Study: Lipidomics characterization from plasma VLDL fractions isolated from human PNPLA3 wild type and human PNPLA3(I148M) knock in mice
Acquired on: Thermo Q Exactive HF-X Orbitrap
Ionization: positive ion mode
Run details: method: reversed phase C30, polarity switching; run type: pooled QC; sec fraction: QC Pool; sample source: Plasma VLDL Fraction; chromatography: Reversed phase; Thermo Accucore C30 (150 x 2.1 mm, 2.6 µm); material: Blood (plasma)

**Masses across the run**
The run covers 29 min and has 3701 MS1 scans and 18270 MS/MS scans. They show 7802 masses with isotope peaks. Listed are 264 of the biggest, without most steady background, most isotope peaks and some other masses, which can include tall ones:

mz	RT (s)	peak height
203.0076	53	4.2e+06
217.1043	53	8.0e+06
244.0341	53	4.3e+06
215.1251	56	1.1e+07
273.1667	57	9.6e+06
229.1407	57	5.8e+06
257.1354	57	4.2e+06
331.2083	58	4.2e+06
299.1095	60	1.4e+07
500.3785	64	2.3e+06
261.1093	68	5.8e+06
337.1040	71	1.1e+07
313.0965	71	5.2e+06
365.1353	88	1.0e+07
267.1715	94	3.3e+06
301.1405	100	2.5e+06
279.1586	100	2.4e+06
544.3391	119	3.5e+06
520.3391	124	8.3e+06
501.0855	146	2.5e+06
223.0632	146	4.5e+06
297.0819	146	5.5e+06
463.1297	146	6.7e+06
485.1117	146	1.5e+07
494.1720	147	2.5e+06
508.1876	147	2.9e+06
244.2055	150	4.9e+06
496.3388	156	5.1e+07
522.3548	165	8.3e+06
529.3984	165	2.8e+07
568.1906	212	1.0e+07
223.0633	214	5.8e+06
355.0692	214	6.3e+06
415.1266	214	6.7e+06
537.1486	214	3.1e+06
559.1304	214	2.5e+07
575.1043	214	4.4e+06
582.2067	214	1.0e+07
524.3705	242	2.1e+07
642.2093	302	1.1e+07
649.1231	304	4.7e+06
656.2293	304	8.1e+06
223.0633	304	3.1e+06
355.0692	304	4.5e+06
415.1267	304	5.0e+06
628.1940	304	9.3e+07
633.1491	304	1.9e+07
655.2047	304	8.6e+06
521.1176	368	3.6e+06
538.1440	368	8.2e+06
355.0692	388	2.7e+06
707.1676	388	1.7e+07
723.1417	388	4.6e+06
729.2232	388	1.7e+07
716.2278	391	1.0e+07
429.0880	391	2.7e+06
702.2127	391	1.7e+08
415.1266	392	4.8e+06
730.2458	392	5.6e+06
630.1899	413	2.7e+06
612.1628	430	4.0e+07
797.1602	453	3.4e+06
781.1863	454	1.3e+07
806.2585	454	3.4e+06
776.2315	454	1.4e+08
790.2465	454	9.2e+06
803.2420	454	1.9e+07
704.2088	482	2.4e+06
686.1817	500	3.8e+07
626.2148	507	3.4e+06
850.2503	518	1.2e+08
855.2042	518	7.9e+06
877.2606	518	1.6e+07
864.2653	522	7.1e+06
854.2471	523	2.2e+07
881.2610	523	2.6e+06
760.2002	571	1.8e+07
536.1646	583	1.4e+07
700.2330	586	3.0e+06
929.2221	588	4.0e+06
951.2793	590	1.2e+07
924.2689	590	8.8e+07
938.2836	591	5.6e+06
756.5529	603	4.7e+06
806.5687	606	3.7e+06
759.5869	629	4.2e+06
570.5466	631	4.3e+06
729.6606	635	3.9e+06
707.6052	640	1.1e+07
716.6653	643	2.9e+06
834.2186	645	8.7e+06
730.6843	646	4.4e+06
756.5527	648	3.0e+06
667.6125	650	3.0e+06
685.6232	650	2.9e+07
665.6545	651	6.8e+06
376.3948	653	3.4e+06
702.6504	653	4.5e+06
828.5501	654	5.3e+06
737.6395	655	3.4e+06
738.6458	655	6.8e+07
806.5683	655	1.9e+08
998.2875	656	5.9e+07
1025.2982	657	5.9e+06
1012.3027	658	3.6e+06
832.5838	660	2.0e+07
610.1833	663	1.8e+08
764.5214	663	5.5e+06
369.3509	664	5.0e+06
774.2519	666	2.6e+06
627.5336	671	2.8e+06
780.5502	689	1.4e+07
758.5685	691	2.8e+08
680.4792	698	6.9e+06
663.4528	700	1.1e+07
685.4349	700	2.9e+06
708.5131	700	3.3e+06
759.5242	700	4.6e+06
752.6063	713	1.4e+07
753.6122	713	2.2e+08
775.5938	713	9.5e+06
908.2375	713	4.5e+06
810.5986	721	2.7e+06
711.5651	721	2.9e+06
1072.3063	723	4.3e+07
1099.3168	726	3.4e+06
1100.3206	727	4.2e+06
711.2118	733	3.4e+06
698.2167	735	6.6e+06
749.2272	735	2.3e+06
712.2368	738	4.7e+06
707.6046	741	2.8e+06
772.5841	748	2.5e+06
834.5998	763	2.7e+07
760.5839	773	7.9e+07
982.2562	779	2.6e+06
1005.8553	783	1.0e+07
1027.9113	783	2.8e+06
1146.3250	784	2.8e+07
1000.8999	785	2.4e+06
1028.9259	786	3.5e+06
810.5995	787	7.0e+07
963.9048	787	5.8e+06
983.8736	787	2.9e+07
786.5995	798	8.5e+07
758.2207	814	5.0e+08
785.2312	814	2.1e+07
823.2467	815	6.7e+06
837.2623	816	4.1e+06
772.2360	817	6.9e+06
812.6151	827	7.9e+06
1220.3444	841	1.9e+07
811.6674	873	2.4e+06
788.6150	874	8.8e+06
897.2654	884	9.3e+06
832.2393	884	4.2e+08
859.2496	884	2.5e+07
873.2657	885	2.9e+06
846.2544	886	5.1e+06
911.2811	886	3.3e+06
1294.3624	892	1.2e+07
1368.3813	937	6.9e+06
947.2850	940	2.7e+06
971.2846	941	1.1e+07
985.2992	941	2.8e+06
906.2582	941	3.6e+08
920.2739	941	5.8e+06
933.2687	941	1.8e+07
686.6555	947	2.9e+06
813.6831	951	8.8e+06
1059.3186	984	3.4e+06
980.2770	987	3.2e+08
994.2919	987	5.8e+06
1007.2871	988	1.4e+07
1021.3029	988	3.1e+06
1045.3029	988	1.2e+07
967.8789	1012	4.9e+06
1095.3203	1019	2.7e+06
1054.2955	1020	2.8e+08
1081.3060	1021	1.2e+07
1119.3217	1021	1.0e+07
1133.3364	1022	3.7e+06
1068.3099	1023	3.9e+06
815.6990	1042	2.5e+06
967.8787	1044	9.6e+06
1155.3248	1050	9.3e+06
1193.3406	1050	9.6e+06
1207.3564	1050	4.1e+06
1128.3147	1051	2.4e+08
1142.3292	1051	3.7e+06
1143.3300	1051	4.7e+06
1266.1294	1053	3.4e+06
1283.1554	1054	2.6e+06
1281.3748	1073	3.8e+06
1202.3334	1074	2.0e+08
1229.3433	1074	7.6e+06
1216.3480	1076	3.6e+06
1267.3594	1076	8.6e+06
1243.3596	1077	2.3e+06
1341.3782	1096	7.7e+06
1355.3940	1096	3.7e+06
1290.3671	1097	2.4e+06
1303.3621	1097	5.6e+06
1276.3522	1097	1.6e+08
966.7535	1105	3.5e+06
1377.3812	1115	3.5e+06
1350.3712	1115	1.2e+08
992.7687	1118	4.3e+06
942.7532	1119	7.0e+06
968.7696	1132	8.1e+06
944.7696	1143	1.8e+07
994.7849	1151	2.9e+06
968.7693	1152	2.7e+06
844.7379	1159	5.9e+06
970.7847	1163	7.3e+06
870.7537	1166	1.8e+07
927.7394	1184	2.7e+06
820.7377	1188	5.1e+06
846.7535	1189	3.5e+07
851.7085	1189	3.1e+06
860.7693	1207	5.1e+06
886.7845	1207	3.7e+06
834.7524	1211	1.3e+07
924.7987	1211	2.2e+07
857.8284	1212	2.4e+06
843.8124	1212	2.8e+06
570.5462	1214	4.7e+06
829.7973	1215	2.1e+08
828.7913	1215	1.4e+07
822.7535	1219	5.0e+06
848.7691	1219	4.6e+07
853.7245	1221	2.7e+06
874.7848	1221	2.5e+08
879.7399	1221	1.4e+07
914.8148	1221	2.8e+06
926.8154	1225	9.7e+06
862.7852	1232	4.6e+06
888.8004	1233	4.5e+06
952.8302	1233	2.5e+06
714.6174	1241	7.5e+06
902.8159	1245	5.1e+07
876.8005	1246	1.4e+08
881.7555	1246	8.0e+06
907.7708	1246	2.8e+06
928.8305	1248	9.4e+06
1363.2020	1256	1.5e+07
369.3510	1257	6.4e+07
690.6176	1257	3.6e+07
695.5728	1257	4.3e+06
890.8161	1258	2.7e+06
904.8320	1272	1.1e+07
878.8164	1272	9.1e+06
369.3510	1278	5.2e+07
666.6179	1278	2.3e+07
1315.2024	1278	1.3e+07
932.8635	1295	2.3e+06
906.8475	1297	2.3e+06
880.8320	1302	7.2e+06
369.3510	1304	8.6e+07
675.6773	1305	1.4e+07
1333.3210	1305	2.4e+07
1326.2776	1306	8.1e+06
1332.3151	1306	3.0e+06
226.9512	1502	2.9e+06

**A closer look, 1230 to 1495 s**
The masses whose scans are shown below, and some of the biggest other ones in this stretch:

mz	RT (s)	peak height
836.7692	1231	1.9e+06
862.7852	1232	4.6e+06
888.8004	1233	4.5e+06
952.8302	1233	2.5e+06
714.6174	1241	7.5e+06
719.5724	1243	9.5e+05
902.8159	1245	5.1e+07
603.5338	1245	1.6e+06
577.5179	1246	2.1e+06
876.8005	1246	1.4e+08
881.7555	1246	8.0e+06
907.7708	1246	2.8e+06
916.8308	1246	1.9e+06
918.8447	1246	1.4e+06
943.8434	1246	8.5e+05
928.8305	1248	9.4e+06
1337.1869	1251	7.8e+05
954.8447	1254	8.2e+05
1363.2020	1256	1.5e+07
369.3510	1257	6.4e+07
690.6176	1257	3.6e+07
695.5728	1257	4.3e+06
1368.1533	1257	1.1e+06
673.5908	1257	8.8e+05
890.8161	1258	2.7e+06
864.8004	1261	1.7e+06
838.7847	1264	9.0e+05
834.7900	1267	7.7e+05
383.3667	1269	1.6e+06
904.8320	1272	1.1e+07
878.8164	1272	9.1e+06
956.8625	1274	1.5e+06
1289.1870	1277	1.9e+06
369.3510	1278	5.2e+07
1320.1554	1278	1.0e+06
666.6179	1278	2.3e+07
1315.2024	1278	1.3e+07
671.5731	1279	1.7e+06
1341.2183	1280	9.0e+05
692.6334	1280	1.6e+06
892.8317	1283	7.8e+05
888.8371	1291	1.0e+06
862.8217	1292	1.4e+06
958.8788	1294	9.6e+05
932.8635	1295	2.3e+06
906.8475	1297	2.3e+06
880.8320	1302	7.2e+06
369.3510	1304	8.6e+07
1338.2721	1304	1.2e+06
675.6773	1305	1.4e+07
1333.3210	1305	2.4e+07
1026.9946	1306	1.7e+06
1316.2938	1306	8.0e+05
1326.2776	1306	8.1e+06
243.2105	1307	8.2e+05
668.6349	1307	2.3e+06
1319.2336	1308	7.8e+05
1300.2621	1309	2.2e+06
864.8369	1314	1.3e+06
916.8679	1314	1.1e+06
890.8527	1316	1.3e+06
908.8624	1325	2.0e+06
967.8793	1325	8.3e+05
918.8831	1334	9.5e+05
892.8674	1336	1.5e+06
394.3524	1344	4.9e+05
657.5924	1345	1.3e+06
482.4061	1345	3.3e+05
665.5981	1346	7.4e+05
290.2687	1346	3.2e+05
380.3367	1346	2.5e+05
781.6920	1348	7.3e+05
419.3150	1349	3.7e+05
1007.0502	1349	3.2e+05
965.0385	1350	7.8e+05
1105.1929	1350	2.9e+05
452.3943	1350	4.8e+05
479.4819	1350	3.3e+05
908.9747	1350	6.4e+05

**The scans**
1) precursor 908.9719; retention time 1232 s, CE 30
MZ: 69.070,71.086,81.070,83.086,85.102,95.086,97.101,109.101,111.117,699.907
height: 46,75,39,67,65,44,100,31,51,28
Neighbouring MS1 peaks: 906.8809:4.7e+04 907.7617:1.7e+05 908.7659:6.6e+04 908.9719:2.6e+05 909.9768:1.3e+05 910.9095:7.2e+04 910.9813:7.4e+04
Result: Fragments with one fitting formula: 111.117 C8H15+, 109.101 C8H13+, 97.101 C7H13+, 95.086 C7H11+, 85.102 C6H13+, 83.086 C6H11+, 81.070 C6H9+, 69.070 C5H9+.

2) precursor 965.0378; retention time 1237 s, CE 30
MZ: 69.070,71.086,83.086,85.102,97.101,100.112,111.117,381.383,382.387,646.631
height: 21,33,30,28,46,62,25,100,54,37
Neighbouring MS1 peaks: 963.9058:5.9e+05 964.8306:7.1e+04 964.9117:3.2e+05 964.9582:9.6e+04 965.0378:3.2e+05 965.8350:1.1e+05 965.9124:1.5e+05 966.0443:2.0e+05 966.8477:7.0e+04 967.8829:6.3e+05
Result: Fragments with one fitting formula: 111.117 C8H15+, 100.112 C6H14N+, 97.101 C7H13+, 85.102 C6H13+, 83.086 C6H11+, 71.086 C5H11+, 69.070 C5H9+. The spectrum may be mixed.

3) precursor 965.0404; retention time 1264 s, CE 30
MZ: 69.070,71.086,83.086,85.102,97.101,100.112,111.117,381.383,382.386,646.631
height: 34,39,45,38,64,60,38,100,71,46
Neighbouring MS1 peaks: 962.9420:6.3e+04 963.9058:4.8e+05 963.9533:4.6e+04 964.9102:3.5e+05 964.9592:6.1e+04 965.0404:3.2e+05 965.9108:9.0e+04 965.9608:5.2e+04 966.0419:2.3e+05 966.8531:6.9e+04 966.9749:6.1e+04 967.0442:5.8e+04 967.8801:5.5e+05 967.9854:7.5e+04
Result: Fragments with one fitting formula: 111.117 C8H15+, 100.112 C6H14N+, 97.101 C7H13+, 85.102 C6H13+, 83.086 C6H11+, 71.086 C5H11+, 69.070 C5H9+. The spectrum may be mixed.

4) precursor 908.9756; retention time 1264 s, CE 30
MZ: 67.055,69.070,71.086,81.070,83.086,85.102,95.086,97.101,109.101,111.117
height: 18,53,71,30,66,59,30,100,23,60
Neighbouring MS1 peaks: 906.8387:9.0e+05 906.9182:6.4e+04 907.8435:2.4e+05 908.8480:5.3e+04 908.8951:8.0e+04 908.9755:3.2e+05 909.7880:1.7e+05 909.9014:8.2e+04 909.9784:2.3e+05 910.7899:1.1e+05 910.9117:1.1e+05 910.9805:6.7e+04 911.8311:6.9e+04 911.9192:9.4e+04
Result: Fragments with one fitting formula: 111.117 C8H15+, 109.101 C8H13+, 97.101 C7H13+, 95.086 C7H11+, 85.102 C6H13+, 83.086 C6H11+, 81.070 C6H9+, 71.086 C5H11+, 69.070 C5H9+, 67.055 C5H7+.

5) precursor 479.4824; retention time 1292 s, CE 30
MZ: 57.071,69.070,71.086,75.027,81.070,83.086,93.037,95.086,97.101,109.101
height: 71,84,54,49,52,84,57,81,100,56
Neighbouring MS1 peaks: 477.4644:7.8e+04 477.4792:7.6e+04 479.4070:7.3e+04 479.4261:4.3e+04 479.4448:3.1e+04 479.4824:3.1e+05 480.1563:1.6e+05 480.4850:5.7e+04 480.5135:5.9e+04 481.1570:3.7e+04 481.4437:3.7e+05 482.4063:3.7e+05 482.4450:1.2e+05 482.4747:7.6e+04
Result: Tentative composition C32H63O2+.
Annotated peaks: 109.101 = C8H13+; 97.101 = C7H13+; 95.086 = C7H11+; 83.086 = C6H11+; 81.070 = C6H9+; 71.086 = C5H11+; 69.070 = C5H9+; 57.071 = C4H9+

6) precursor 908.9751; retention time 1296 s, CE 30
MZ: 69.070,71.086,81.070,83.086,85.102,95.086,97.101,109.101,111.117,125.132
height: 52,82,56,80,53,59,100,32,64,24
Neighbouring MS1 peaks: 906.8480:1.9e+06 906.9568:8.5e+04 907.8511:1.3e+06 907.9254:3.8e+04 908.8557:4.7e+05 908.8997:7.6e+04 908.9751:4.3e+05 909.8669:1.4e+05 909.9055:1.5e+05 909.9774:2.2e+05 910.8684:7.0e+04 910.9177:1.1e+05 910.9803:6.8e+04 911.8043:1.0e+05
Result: Fragments with one fitting formula: 125.132 C9H17+, 111.117 C8H15+, 109.101 C8H13+, 97.101 C7H13+, 95.086 C7H11+, 85.102 C6H13+, 83.086 C6H11+, 81.070 C6H9+, 71.086 C5H11+, 69.070 C5H9+. The spectrum may be mixed.

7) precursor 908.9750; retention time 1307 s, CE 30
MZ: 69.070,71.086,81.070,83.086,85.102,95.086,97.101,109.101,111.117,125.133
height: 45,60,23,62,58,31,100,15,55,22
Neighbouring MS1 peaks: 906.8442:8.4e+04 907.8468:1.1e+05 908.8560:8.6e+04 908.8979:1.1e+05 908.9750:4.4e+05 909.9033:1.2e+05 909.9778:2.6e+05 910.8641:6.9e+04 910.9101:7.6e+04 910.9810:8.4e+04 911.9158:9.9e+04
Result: Fragments with one fitting formula: 125.133 C9H17+, 111.117 C8H15+, 109.101 C8H13+, 97.101 C7H13+, 95.086 C7H11+, 85.102 C6H13+, 83.086 C6H11+, 81.070 C6H9+, 71.086 C5H11+, 69.070 C5H9+.

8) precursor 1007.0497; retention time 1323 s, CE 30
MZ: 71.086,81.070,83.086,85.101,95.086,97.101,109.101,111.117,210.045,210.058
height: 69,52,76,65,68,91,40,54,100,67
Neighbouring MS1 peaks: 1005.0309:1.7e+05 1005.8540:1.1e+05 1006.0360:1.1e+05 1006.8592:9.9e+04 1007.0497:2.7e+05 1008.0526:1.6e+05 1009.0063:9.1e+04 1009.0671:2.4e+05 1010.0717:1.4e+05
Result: Fragments with one fitting formula: 111.117 C8H15+, 109.101 C8H13+, 97.101 C7H13+, 95.086 C7H11+, 85.101 C6H13+, 83.086 C6H11+, 81.070 C6H9+, 71.086 C5H11+.

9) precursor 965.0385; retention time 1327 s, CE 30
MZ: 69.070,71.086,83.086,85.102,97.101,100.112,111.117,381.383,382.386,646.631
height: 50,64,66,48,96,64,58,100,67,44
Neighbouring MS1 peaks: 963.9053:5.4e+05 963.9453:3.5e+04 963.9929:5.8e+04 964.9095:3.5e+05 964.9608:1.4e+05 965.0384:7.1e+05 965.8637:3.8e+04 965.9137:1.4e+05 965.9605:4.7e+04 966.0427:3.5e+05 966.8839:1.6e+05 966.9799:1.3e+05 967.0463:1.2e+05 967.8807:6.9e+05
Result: Fragments with one fitting formula: 111.117 C8H15+, 100.112 C6H14N+, 97.101 C7H13+, 85.102 C6H13+, 83.086 C6H11+, 71.086 C5H11+, 69.070 C5H9+.

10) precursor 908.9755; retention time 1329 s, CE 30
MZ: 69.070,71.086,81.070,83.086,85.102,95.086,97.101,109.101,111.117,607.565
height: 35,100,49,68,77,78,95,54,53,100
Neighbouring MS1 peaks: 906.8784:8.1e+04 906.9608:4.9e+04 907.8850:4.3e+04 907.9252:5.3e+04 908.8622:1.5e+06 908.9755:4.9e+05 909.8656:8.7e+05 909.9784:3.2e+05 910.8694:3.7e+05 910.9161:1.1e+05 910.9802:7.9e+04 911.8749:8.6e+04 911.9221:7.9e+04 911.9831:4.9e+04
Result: Fragments with one fitting formula: 111.117 C8H15+, 109.101 C8H13+, 97.101 C7H13+, 95.086 C7H11+, 85.102 C6H13+, 83.086 C6H11+, 81.070 C6H9+, 71.086 C5H11+, 69.070 C5H9+. The spectrum may be mixed.

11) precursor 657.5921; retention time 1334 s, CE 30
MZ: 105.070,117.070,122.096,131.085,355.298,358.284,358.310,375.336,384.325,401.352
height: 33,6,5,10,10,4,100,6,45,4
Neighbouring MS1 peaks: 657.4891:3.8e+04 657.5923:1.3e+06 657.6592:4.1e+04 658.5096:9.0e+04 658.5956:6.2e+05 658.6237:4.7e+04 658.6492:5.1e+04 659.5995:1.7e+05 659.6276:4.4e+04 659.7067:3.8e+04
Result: Tentative composition C42H77N2O3+.

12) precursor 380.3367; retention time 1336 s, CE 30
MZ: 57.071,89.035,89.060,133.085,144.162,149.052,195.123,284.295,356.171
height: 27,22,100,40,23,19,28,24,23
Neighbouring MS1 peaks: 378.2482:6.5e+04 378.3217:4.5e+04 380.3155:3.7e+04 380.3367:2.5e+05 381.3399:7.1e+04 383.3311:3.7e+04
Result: Tentative composition C20H46NO5+.
Annotated peaks: 284.295 = C18H38NO+; 195.123 = C8H19O5+; 57.071 = C4H9+

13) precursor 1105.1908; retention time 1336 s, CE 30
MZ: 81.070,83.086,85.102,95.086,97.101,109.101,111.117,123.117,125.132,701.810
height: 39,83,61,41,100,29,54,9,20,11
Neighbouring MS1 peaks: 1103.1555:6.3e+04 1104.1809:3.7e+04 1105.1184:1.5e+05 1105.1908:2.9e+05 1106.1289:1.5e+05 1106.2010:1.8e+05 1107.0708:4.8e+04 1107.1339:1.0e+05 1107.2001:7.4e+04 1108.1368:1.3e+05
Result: Fragments with one fitting formula: 125.132 C9H17+, 123.117 C9H15+, 111.117 C8H15+, 109.101 C8H13+, 97.101 C7H13+, 95.086 C7H11+, 85.102 C6H13+, 83.086 C6H11+, 81.070 C6H9+.

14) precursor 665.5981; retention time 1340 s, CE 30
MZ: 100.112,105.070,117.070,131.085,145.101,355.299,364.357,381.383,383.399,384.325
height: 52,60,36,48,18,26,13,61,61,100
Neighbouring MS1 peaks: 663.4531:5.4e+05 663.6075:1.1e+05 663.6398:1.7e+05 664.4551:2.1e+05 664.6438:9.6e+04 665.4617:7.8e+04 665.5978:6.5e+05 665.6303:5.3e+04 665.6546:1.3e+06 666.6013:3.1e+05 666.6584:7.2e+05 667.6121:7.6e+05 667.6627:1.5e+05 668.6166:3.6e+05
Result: Fragments with one fitting formula: 145.101 C11H13+, 131.085 C10H11+, 117.070 C9H9+, 105.070 C8H9+, 100.112 C6H14N+. The spectrum may be mixed.

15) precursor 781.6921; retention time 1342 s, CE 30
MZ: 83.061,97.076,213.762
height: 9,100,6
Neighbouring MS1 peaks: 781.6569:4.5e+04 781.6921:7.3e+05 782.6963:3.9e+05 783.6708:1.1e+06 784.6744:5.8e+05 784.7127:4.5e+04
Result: Fragments with one fitting formula: 97.076 C5H9N2+, 83.061 C4H7N2+.

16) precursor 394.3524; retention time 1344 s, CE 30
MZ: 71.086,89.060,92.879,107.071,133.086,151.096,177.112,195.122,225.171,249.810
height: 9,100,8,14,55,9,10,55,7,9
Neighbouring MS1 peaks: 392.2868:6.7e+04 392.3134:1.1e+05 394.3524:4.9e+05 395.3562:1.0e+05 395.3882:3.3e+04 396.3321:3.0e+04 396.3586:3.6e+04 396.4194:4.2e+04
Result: C21H48NO5+; most likely C21H44O5 as [M+NH4]+. No structure assigned. Likely class: Organooxygen compounds.
Annotated peaks: 195.122 = C8H19O5+; 151.096 = C6H15O4+; 107.071 = C4H11O3+; 71.086 = C5H11+
Structure candidates for C21H44O5 [M+NH4]+, most likely first: 2-[2-[2-(2-tridecoxyethoxy)ethoxy]ethoxy]ethanol, CCCCCCCCCCCCCOCCOCCOCCOCCO, p=0.09; 2-[2-[2-(2-tridecan-7-yloxyethoxy)ethoxy]ethoxy]ethanol, CCCCCCC(CCCCCC)OCCOCCOCCOCCO, p=0.06; CCCCCCCCCCCC(C)OCCOCCOCCOCCO (in silico), p=0.04; other, p=0.81

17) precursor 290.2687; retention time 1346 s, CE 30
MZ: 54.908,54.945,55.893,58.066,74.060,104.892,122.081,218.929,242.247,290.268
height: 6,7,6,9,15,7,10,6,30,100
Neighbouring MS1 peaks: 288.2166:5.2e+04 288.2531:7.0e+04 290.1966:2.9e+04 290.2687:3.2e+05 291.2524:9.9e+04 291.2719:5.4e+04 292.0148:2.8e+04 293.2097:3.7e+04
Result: The ion is C16H36NO3+. Likely class: Organonitrogen compounds.
Annotated peaks: 290.268 = precursor; 242.247 = C15H32NO+ loss of CH4O2; 122.081 = C4H12NO3+; 74.060 = C3H8NO+; 58.066 = C3H8N+
Structure candidates for C16H35NO3 [M+H]+, most likely first: N,N-bis(2-hydroxyethyl)dodecan-1-amine oxide, CCCCCCCCCCCC[N+]([O-])(CCO)CCO, p=0.32; other, p=0.68

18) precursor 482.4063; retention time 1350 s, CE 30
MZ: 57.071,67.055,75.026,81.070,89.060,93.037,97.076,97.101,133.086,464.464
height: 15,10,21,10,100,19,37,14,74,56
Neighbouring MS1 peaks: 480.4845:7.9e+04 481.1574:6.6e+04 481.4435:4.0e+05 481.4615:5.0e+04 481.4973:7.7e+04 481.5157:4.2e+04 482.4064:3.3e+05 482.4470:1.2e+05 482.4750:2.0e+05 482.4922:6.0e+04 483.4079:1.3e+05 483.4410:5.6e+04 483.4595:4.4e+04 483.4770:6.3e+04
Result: Tentative composition C25H56NO7+. This spectrum alone may not be enough to confirm it. The spectrum may be mixed.
Annotated peaks: 97.101 = C7H13+; 81.070 = C6H9+; 67.055 = C5H7+; 57.071 = C4H9+
Structure candidates for C25H52O7 [M+NH4]+, most likely first: CCCCCCCCCCCCCOCCOCCOCCOCCOCCOCCO, p=0.14; CCCCCCCCCCCC(C)OCCOCCOCCOCCOCCOCCO (in silico), p=0.03; other, p=0.83

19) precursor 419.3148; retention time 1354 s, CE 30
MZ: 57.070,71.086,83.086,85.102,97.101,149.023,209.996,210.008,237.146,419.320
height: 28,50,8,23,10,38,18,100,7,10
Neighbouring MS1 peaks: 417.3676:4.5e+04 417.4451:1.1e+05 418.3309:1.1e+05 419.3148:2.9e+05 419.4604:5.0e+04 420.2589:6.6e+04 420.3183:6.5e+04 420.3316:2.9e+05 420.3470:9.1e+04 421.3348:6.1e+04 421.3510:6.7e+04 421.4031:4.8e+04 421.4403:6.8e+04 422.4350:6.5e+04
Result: C26H43O4+; most likely C26H42O4 as [M+H]+. No structure assigned. Likely class: Benzene and substituted derivatives.
Annotated peaks: 419.320 = precursor; 149.023 = C8H5O3+; 97.101 = C7H13+; 85.102 = C6H13+; 83.086 = C6H11+; 71.086 = C5H11+; 57.070 = C4H9+

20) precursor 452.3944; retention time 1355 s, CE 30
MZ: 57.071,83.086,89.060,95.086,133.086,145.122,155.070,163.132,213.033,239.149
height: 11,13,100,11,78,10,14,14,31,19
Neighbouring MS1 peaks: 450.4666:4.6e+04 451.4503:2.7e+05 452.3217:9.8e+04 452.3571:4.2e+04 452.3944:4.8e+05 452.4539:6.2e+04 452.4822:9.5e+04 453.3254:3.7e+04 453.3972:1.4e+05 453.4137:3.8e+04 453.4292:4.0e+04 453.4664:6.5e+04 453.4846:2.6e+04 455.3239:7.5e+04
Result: Tentative composition C24H54NO6+. This spectrum alone may not be enough to confirm it.
Annotated peaks: 239.149 = C10H23O6+; 163.132 = C8H19O3+; 155.070 = C8H11O3+; 145.122 = C8H17O2+; 95.086 = C7H11+; 83.086 = C6H11+; 57.071 = C4H9+
Structure candidates for C24H50O6 [M+NH4]+, most likely first: CCCCCCCCCCCCOCC(C)OCC(C)OCCOCCOCCO, p=0.05; CCCCCCCCCCCCCCOCCOCCOCCOCCOCCO, p=0.05; other, p=0.90

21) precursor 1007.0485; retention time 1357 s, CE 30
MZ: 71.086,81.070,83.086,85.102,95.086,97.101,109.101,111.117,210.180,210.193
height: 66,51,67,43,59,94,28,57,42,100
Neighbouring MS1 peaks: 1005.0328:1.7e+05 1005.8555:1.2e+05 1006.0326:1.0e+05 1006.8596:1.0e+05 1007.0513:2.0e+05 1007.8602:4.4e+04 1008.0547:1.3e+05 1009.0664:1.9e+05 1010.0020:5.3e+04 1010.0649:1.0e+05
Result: Fragments with one fitting formula: 111.117 C8H15+, 109.101 C8H13+, 97.101 C7H13+, 95.086 C7H11+, 85.102 C6H13+, 83.086 C6H11+, 81.070 C6H9+, 71.086 C5H11+.

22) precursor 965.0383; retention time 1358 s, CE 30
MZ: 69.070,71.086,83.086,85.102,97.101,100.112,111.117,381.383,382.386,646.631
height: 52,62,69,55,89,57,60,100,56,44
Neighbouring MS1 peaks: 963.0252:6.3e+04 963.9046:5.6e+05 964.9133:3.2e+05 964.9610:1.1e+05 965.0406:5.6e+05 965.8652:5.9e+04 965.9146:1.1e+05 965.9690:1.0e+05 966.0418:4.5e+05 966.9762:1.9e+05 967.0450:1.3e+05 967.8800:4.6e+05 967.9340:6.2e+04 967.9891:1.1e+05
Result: Fragments with one fitting formula: 111.117 C8H15+, 100.112 C6H14N+, 97.101 C7H13+, 85.102 C6H13+, 83.086 C6H11+, 71.086 C5H11+, 69.070 C5H9+.

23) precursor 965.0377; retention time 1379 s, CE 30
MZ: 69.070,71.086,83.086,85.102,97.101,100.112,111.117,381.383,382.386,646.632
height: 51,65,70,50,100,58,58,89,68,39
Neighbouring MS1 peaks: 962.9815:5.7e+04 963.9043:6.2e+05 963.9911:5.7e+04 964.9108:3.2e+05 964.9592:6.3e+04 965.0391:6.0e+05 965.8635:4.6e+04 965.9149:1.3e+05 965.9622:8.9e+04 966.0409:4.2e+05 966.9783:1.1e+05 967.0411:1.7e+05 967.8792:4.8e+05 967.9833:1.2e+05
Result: Fragments with one fitting formula: 111.117 C8H15+, 100.112 C6H14N+, 97.101 C7H13+, 85.102 C6H13+, 83.086 C6H11+, 71.086 C5H11+, 69.070 C5H9+.

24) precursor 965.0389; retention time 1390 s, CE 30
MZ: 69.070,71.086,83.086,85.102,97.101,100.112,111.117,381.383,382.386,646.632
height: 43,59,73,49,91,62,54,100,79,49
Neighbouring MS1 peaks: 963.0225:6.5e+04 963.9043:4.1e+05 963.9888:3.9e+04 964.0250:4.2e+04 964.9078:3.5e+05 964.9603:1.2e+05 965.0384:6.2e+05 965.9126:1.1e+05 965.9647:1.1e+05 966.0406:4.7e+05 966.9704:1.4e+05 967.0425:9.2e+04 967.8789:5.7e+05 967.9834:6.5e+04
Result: Fragments with one fitting formula: 111.117 C8H15+, 100.112 C6H14N+, 97.101 C7H13+, 85.102 C6H13+, 83.086 C6H11+, 71.086 C5H11+, 69.070 C5H9+.

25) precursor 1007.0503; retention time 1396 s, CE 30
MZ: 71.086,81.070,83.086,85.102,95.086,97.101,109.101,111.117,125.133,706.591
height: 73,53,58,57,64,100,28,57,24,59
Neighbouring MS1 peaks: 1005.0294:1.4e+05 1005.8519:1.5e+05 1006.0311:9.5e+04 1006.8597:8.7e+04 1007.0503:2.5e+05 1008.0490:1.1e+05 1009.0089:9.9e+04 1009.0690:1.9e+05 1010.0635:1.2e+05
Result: Fragments with one fitting formula: 125.133 C9H17+, 111.117 C8H15+, 109.101 C8H13+, 97.101 C7H13+, 95.086 C7H11+, 85.102 C6H13+, 83.086 C6H11+, 81.070 C6H9+, 71.086 C5H11+.

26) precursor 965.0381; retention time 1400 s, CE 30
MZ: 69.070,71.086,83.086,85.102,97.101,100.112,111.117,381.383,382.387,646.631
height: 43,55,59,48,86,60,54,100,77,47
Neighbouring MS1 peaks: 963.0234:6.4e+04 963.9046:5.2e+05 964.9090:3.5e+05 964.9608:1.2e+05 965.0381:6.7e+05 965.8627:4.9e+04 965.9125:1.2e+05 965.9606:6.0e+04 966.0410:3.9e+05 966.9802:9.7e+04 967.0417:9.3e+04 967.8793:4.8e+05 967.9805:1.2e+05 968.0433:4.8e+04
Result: Fragments with one fitting formula: 111.117 C8H15+, 100.112 C6H14N+, 97.101 C7H13+, 85.102 C6H13+, 83.086 C6H11+, 71.086 C5H11+, 69.070 C5H9+.

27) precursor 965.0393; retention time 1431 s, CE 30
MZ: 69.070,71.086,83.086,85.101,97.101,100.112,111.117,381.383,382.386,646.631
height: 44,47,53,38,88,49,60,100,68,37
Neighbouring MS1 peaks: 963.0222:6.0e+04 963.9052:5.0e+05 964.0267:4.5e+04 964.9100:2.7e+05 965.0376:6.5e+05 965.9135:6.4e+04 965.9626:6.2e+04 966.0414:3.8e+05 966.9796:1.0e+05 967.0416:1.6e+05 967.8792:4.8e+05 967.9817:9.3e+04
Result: Fragments with one fitting formula: 111.117 C8H15+, 100.112 C6H14N+, 97.101 C7H13+, 85.101 C6H13+, 83.086 C6H11+, 71.086 C5H11+, 69.070 C5H9+.

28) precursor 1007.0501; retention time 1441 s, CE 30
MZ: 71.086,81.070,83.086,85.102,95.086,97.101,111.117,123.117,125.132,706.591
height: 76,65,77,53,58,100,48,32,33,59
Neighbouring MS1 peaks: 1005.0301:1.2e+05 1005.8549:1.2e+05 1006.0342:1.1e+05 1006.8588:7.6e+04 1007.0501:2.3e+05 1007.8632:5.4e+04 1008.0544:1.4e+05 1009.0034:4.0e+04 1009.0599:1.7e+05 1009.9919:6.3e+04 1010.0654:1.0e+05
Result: Fragments with one fitting formula: 123.117 C9H15+, 111.117 C8H15+, 97.101 C7H13+, 95.086 C7H11+, 85.102 C6H13+, 83.086 C6H11+, 81.070 C6H9+, 71.086 C5H11+.

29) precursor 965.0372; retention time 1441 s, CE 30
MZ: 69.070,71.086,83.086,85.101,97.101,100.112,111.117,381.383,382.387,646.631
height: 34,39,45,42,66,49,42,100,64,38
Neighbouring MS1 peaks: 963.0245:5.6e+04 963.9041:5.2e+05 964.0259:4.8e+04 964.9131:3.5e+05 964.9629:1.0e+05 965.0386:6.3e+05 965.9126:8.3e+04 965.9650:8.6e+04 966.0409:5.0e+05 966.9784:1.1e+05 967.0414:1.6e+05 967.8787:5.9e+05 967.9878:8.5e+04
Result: Fragments with one fitting formula: 111.117 C8H15+, 100.112 C6H14N+, 97.101 C7H13+, 85.101 C6H13+, 83.086 C6H11+, 71.086 C5H11+, 69.070 C5H9+.

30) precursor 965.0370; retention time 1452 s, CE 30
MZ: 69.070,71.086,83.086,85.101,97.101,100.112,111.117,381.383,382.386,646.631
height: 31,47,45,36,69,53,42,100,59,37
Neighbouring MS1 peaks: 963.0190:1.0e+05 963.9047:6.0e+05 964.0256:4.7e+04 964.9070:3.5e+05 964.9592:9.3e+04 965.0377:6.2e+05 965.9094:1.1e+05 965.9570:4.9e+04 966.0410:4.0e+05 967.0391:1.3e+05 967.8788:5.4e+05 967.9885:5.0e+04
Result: Fragments with one fitting formula: 111.117 C8H15+, 100.112 C6H14N+, 97.101 C7H13+, 85.101 C6H13+, 83.086 C6H11+, 71.086 C5H11+, 69.070 C5H9+.

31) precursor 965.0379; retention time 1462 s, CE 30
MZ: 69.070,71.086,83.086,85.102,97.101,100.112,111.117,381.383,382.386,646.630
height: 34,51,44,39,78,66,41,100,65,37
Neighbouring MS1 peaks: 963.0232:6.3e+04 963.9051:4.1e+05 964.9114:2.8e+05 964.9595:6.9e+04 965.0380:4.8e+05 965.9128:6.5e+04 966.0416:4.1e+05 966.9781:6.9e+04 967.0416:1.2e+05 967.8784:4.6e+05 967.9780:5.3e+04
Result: Fragments with one fitting formula: 111.117 C8H15+, 100.112 C6H14N+, 97.101 C7H13+, 85.102 C6H13+, 83.086 C6H11+, 71.086 C5H11+, 69.070 C5H9+.

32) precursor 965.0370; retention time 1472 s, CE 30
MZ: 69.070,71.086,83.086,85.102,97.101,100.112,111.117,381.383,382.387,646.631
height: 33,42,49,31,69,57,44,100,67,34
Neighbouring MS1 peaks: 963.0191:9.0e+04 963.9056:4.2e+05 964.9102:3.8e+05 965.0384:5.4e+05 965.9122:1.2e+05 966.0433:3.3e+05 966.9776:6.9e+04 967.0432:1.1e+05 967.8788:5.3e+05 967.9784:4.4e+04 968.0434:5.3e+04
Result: Fragments with one fitting formula: 111.117 C8H15+, 100.112 C6H14N+, 97.101 C7H13+, 85.102 C6H13+, 83.086 C6H11+, 71.086 C5H11+, 69.070 C5H9+.

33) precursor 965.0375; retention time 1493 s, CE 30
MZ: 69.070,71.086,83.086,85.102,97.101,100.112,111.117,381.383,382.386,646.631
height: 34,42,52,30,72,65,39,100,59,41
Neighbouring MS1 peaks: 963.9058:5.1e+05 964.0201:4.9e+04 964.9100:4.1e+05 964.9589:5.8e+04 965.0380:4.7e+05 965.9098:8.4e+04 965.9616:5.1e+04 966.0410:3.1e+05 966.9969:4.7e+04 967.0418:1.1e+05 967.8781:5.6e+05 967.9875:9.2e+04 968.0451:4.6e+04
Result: Fragments with one fitting formula: 111.117 C8H15+, 100.112 C6H14N+, 97.101 C7H13+, 85.102 C6H13+, 83.086 C6H11+, 71.086 C5H11+, 69.070 C5H9+. The spectrum may be mixed.

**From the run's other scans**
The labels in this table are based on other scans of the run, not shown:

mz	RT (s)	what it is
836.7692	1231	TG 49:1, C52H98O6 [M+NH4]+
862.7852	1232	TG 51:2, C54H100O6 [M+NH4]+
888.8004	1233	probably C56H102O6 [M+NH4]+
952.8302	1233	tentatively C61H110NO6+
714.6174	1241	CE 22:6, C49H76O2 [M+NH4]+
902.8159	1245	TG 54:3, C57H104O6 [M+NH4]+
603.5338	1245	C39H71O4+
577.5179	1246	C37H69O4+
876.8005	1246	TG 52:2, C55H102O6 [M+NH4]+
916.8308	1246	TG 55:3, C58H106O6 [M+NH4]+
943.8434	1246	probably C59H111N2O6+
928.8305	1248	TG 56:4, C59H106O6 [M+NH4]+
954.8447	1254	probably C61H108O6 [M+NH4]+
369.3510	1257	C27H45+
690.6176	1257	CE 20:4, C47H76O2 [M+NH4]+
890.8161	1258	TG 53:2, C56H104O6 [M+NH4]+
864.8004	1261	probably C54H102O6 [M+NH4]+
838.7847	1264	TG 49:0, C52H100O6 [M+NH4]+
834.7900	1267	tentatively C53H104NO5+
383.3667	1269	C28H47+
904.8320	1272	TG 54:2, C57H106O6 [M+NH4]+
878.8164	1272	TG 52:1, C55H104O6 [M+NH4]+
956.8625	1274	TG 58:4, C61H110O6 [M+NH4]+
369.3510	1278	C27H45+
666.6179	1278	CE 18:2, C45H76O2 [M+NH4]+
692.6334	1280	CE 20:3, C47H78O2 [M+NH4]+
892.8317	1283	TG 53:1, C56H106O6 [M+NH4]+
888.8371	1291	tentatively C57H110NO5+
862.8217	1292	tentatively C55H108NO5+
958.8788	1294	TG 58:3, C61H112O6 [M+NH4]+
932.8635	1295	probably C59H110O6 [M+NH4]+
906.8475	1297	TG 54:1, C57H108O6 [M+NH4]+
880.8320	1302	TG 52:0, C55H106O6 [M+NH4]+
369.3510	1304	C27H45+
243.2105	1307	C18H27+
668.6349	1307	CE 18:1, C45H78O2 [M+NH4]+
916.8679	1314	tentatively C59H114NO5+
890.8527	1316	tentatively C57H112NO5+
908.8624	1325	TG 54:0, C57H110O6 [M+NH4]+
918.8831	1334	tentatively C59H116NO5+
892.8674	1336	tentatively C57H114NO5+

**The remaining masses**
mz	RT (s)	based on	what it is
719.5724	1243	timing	probably [M+Na]+ of the molecule that gives 714.6174 (CE 22:6)
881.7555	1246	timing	probably [M+Na]+ of the molecule that gives 876.8005 (TG 52:2)
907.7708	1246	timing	probably [M+Na]+ of the molecule that gives 902.8159 (TG 54:3)
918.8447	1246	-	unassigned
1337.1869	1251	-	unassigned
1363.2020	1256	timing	probably [2M+NH4]+ of the molecule that gives 690.6176 (CE 20:4)
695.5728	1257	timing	probably [M+Na]+ of the molecule that gives 690.6176 (CE 20:4)
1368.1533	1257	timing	probably [2M+Na]+ of the molecule that gives 690.6176 (CE 20:4)
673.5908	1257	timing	probably [M+H]+ of the molecule that gives 690.6176 (CE 20:4)
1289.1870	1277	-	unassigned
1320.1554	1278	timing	probably [2M+Na]+ of the molecule that gives 666.6179 (CE 18:2)
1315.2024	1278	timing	probably [2M+NH4]+ of the molecule that gives 666.6179 (CE 18:2)
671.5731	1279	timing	probably [M+Na]+ of the molecule that gives 666.6179 (CE 18:2)
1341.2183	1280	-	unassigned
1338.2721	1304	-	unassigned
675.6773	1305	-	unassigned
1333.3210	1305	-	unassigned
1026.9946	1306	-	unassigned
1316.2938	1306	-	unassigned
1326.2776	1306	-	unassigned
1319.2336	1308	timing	probably [2M+NH4]+ of the molecule that gives 668.6349 (CE 18:1)
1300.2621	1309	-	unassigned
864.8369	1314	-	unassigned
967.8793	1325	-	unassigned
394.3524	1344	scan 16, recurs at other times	probably C21H44O5 [M+NH4]+ (perhaps background, or a peak's tail)
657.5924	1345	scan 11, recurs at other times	tentatively C42H77N2O3+ (perhaps background, or a peak's tail)
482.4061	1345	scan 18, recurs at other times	tentatively C25H56NO7+ (the spectrum may be mixed) (perhaps background, or a peak's tail)
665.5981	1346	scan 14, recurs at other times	unassigned (perhaps background, or a peak's tail)
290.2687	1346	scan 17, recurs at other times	C16H36NO3+ (perhaps background, or a peak's tail)
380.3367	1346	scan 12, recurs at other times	tentatively C20H46NO5+ (perhaps background, or a peak's tail)
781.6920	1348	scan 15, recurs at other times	unassigned (perhaps background, or a peak's tail)
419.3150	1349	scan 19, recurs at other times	probably C26H42O4 [M+H]+ (perhaps background, or a peak's tail)
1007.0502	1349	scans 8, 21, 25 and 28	unassigned
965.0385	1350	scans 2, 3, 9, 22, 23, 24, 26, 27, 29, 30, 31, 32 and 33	unassigned
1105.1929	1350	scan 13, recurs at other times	unassigned (perhaps background, or a peak's tail)
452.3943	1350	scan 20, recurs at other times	tentatively C24H54NO6+ (perhaps background, or a peak's tail)
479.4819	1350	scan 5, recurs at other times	tentatively C32H63O2+ (perhaps background, or a peak's tail)
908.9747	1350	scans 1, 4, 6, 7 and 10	unassigned

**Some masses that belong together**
- At 1241 s, 2 masses probably come from one molecule, CE 22:6 (C49H76O2): 714.6174 [M+NH4]+ and 719.5724 [M+Na]+.
- At 1245 s, 2 masses probably come from one molecule, TG 54:3 (C57H104O6): 902.8159 [M+NH4]+ and 907.7708 [M+Na]+.
- At 1246 s, 2 masses probably come from one molecule, TG 52:2 (C55H102O6): 876.8005 [M+NH4]+ and 881.7555 [M+Na]+.
- At 1257 s, 5 masses probably come from one molecule, CE 20:4 (C47H76O2): 690.6176 [M+NH4]+, 673.5908 [M+H]+, 695.5728 [M+Na]+, 1368.1533 [2M+Na]+ and 1363.2020 [2M+NH4]+.
- At 1278 s, 4 masses probably come from one molecule, CE 18:2 (C45H76O2): 666.6179 [M+NH4]+, 671.5731 [M+Na]+, 1320.1554 [2M+Na]+ and 1315.2024 [2M+NH4]+.
- At 1307 s, 2 masses probably come from one molecule, CE 18:1 (C45H78O2): 668.6349 [M+NH4]+ and 1319.2336 [2M+NH4]+.